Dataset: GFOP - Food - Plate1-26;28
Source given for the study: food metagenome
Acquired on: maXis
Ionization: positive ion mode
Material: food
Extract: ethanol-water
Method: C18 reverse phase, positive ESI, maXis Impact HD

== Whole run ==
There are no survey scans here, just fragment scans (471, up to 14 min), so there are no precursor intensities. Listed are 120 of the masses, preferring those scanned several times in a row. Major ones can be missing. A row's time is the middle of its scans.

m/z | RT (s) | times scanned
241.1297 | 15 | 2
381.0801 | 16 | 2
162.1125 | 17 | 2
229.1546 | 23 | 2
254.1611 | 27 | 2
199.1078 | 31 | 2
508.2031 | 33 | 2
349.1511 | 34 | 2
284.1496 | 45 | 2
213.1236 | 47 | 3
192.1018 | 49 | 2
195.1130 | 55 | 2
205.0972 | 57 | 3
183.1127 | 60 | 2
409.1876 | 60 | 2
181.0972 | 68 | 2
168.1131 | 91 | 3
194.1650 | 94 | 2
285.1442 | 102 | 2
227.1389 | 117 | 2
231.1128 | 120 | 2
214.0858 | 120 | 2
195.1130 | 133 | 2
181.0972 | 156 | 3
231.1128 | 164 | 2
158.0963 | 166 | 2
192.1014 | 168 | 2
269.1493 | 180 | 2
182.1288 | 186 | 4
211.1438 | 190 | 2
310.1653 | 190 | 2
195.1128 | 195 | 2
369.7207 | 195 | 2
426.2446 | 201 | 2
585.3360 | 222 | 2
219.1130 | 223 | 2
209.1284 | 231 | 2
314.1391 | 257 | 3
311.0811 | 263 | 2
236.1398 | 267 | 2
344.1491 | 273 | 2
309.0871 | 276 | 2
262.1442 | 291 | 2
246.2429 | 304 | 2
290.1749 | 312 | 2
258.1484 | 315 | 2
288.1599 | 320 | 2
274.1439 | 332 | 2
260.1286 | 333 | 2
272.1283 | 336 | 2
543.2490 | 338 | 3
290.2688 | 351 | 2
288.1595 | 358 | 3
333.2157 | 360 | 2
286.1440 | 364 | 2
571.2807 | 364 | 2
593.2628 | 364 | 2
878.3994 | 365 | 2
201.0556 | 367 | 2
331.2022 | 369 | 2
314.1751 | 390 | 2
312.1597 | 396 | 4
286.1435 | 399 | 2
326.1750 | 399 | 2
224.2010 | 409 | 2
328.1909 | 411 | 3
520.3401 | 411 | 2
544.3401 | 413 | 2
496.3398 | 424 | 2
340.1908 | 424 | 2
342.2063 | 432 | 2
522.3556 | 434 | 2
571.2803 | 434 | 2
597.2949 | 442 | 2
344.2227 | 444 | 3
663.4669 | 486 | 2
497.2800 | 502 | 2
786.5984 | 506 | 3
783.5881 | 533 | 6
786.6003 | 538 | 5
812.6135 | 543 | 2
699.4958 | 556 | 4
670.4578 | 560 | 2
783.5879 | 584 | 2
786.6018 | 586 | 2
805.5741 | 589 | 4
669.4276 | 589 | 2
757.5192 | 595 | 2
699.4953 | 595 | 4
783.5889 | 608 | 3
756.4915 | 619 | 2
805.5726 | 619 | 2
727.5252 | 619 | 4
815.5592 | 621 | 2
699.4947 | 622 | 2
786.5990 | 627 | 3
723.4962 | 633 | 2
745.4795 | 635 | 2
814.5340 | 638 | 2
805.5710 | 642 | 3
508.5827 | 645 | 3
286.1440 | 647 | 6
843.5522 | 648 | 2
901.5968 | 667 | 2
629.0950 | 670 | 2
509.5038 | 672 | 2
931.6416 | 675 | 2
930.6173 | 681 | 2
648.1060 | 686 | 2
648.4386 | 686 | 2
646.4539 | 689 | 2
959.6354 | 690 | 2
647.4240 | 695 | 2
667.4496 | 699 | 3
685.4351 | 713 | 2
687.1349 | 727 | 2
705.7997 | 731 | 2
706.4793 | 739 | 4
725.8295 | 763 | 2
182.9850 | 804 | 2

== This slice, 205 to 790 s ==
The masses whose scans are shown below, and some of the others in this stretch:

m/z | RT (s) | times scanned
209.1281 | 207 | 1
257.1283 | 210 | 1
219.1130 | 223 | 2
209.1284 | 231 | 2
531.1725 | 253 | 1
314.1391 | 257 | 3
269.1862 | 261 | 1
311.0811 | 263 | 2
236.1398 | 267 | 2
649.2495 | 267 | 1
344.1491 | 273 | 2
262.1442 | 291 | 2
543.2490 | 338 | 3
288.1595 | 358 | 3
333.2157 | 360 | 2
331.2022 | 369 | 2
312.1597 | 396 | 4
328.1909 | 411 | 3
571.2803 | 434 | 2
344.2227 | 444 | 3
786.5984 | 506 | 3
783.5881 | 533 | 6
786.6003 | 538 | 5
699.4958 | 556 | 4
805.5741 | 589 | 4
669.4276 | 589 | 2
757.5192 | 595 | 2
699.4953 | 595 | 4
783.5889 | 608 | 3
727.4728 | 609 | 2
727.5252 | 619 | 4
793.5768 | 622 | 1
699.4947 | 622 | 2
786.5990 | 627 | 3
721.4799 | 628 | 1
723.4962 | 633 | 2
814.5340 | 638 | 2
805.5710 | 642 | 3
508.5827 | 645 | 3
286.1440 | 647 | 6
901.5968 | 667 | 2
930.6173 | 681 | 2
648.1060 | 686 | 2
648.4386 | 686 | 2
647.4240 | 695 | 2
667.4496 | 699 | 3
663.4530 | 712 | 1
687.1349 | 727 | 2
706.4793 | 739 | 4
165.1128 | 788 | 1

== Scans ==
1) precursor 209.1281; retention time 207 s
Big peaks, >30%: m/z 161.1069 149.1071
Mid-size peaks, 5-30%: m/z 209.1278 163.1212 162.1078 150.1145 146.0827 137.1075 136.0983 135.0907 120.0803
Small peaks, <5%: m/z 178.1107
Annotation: The ion is C11H17N2O2+.
Peaks: 120.0803 = C8H10N+ (loss of C3H7NO2); 135.0907 = C8H11N2+ (loss of C3H6O2); 137.1075 = C8H13N2+ (loss of C3H4O2); 149.1071 = C9H13N2+ (loss of C2H4O2); 150.1145 = C9H14N2+•; 161.1069 = C10H13N2+ (loss of CH4O2); 209.1278 = precursor

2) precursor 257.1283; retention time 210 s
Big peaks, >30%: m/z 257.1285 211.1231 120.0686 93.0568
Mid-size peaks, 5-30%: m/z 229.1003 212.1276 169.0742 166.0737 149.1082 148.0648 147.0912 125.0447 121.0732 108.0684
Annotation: The ion is C15H17N2O2+.
Peaks: 93.0568 = C6H7N+•; 108.0684 = C6H8N2+•; 120.0686 = C7H8N2+•; 147.0912 = C9H11N2+; 166.0737 = C8H10N2O2+•; 211.1231 = C14H15N2+ (loss of CH2O2); 257.1285 = precursor

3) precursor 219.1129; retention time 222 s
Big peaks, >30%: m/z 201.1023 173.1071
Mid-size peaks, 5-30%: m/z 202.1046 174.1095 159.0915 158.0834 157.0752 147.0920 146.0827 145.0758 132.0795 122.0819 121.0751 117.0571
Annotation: Ion C12H15N2O2+, likely [M+H]+ of C12H14N2O2; structure open.
Peaks: 121.0751 = C7H9N2+ (loss of C5H6O2); 145.0758 = C9H9N2+ (loss of C3H6O2); 147.0920 = C9H11N2+ (loss of C3H4O2); 157.0752 = C10H9N2+ (loss of C2H6O2); 158.0834 = C10H10N2+•; 159.0915 = C10H11N2+ (loss of C2H4O2); 173.1071 = C11H13N2+ (loss of CH2O2); 201.1023 = C12H13N2O+ (loss of H2O)
Chance of each structure for C12H14N2O2 [M+H]+: [5-[(3,6-dimethylpyrazin-2-yl)methyl]furan-2-yl]methanol, Cc1cnc(C)c(Cc2ccc(CO)o2)n1 (0.06); [5-[(3,5-dimethylpyrazin-2-yl)methyl]furan-2-yl]methanol, Cc1cnc(Cc2ccc(CO)o2)c(C)n1 (0.05); other (0.89)

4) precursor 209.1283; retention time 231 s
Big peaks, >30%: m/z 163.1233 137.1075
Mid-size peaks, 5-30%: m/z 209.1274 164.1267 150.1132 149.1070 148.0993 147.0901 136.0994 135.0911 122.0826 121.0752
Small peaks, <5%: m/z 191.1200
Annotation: The ion is C11H17N2O2+.
Peaks: 121.0752 = C7H9N2+ (loss of C4H8O2); 135.0911 = C8H11N2+ (loss of C3H6O2); 136.0994 = C8H12N2+•; 137.1075 = C8H13N2+ (loss of C3H4O2); 148.0993 = C9H12N2+•; 149.1070 = C9H13N2+ (loss of C2H4O2); 163.1233 = C10H15N2+ (loss of CH2O2); 209.1274 = precursor

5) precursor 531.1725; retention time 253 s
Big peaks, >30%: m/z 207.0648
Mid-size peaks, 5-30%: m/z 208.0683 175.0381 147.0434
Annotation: The ion is C23H31O14+.
Peaks: 147.0434 = C9H7O2+; 175.0381 = C10H7O3+; 207.0648 = C11H11O4+

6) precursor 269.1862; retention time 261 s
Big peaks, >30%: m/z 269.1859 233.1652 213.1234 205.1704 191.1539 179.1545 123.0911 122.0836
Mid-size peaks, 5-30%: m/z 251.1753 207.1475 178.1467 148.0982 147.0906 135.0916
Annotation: Ion C14H25N2O3+, likely [M+H]+ of C14H24N2O3; structure open.
Peaks: 122.0836 = C7H10N2+•; 123.0911 = C7H11N2+; 135.0916 = C8H11N2+; 147.0906 = C9H11N2+; 178.1467 = C11H18N2+•; 179.1545 = C11H19N2+ (loss of C3H6O3); 191.1539 = C12H19N2+ (loss of C2H6O3); 205.1704 = C13H21N2+ (loss of CH2O2 + H2O); 213.1234 = C10H17N2O3+ (loss of C4H8); 233.1652 = C14H21N2O+ (loss of 2 H2O); 251.1753 = C14H23N2O2+ (loss of H2O); 269.1859 = precursor

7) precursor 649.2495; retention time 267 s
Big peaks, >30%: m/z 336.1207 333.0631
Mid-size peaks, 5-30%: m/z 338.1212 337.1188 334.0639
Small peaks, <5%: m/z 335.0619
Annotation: The ion is C36H38N2NaO8+.
Peaks: 336.1207 = C18H19NNaO4+

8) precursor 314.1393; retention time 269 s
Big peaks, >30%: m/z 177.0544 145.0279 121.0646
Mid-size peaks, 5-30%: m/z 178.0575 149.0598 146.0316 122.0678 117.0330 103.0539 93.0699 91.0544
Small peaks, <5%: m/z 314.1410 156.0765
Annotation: feruloyltyramine, C18H19NO4, [M+H]+, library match (level 2). SMILES N(CCc1ccc(O)cc1)C(=O)C=Cc1ccc(O)c(OC)c1 Stereochemistry is not determined.
Peaks: 91.0544 = C7H7+ benzyl/tropylium; 93.0699 = C7H9+; 103.0539 = C8H7+; 117.0330 = C8H5O+; 121.0646 = C8H9O+; 145.0279 = C9H5O2+; 149.0598 = C9H9O2+; 177.0544 = C10H9O3+ feruloyl acylium; 314.1410 = precursor

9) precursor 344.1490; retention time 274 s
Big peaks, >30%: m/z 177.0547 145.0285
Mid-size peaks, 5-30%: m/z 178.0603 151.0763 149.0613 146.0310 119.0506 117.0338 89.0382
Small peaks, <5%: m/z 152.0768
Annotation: Level 2: n-feruloyl-3-methoxytyramine | C19H21NO5 | [M+H]+ | COc1cc(C=CC(O)=NCCc2ccc(O)c(OC)c2)ccc1O.
Peaks: 117.0338 = C8H5O+; 145.0285 = C9H5O2+; 177.0547 = C10H9O3+

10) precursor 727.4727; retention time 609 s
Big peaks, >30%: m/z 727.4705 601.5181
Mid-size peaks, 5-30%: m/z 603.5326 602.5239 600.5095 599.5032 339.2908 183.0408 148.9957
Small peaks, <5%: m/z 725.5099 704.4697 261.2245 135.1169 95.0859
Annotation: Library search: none. Formula: undetermined. By mass alone: 135.1169 C10H15+, 95.0859 C7H11+.

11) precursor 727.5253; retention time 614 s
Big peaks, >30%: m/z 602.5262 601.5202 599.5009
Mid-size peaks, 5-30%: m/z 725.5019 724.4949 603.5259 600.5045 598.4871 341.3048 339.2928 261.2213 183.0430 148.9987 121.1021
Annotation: Ion C41H76O8P+, likely [M+H]+ of C41H75O8P; structure open.
Peaks: 148.9987 = C4H6O4P+; 183.0430 = C12H7O2+; 261.2213 = C18H29O+; 341.3048 = C21H41O3+; 599.5009 = C39H67O4+; 601.5202 = C39H69O4+

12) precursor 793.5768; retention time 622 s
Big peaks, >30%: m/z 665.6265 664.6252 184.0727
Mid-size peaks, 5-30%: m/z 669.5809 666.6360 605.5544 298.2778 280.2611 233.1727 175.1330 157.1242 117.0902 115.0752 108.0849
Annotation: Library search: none. Formula: undetermined. By mass alone: 115.0752 C6H11O2+.

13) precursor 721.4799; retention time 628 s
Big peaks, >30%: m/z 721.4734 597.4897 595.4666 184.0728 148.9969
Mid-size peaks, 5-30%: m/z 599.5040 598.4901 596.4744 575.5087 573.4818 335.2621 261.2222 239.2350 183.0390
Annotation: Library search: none. Formula: undetermined.

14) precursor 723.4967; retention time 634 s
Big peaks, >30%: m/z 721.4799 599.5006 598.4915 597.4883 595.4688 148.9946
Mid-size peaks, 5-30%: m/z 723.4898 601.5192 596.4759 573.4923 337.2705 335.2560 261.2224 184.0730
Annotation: Ion formula probably C41H72O8P+. The call may need more than this one scan.

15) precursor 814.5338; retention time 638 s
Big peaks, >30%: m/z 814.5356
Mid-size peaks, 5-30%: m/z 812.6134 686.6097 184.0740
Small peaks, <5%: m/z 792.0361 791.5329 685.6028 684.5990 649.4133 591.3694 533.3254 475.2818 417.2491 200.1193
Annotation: Ion formula probably C45H78NNaO8P+. Another ion of the same compound would help confirm this.

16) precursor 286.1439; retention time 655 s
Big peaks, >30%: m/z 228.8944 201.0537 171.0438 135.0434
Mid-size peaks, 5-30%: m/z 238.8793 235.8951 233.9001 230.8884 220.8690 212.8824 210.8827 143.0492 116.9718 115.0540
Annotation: The ion is C17H20NO3+. Much of the strong signal is not assigned to this ion.

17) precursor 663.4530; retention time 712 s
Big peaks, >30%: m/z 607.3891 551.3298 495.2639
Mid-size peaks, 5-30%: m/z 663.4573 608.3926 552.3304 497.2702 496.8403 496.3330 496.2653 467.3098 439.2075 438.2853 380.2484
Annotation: Likely Tris(2,4-di-tert-butylphenyl)phosphate, CC(C)(C)c1ccc(OP(=O)(Oc2ccc(C(C)(C)C)cc2C(C)(C)C)Oc2ccc(C(C)(C)C)cc2C(C)(C)C)c(C(C)(C)C)c1 (C42H63O4P, [M+H]+).

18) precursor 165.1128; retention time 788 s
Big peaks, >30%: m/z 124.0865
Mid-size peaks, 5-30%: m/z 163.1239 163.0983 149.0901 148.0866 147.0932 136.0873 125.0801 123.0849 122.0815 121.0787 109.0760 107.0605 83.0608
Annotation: Ion formula probably C8H13N4+.
Peaks: 83.0608 = C4H7N2+ (loss of C4H6N2); 107.0605 = C6H7N2+ (loss of C2H6N2); 109.0760 = C6H9N2+ (loss of C2H4N2); 124.0865 = C6H10N3+ (loss of C2H3N); 136.0873 = C7H10N3+ (loss of CH3N); 148.0866 = C8H10N3+ (loss of NH3)

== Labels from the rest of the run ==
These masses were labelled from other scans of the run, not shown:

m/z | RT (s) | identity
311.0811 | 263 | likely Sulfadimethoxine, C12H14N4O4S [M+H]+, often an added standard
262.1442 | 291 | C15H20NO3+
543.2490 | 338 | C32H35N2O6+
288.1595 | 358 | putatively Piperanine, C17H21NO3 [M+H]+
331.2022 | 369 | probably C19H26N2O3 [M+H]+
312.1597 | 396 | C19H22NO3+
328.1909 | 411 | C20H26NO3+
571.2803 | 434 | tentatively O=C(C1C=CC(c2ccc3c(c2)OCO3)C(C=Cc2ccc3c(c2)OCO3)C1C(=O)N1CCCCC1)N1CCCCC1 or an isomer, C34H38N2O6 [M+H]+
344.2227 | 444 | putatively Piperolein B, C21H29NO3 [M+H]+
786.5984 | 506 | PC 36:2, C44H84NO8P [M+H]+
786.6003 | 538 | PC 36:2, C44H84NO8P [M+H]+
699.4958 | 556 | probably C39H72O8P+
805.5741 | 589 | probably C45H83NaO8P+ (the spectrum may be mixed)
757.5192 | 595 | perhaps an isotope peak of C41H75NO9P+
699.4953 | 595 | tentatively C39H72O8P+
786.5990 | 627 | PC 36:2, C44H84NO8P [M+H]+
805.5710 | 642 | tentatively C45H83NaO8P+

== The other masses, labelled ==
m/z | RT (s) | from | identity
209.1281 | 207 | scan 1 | C11H17N2O2+
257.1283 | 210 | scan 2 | C15H17N2O2+
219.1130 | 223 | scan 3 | probably C12H14N2O2 [M+H]+
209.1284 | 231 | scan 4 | C11H17N2O2+
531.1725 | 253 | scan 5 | C23H31O14+
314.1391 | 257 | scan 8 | putatively feruloyltyramine, C18H19NO4 [M+H]+
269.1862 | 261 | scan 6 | probably C14H24N2O3 [M+H]+
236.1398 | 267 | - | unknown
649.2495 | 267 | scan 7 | C36H38N2NaO8+
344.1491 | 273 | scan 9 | putatively n-feruloyl-3-methoxytyramine, C19H21NO5 [M+H]+
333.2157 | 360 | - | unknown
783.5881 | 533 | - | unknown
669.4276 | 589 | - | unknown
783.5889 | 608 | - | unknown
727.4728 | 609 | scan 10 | unknown
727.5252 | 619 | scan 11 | probably C41H75O8P [M+H]+
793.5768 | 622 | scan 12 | unknown
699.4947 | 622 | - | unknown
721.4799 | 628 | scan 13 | unknown
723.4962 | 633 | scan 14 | tentatively C41H72O8P+
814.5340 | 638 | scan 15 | tentatively C45H78NNaO8P+
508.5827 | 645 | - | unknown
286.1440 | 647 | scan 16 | probably C17H20NO3+ (the spectrum may be mixed)
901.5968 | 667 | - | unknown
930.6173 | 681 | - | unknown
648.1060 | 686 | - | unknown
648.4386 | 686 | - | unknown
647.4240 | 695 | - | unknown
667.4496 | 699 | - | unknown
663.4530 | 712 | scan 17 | likely Tris(2,4-di-tert-butylphenyl)phosphate, C42H63O4P [M+H]+, usually a lab contaminant
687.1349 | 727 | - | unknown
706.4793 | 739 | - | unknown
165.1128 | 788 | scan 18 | tentatively C8H13N4+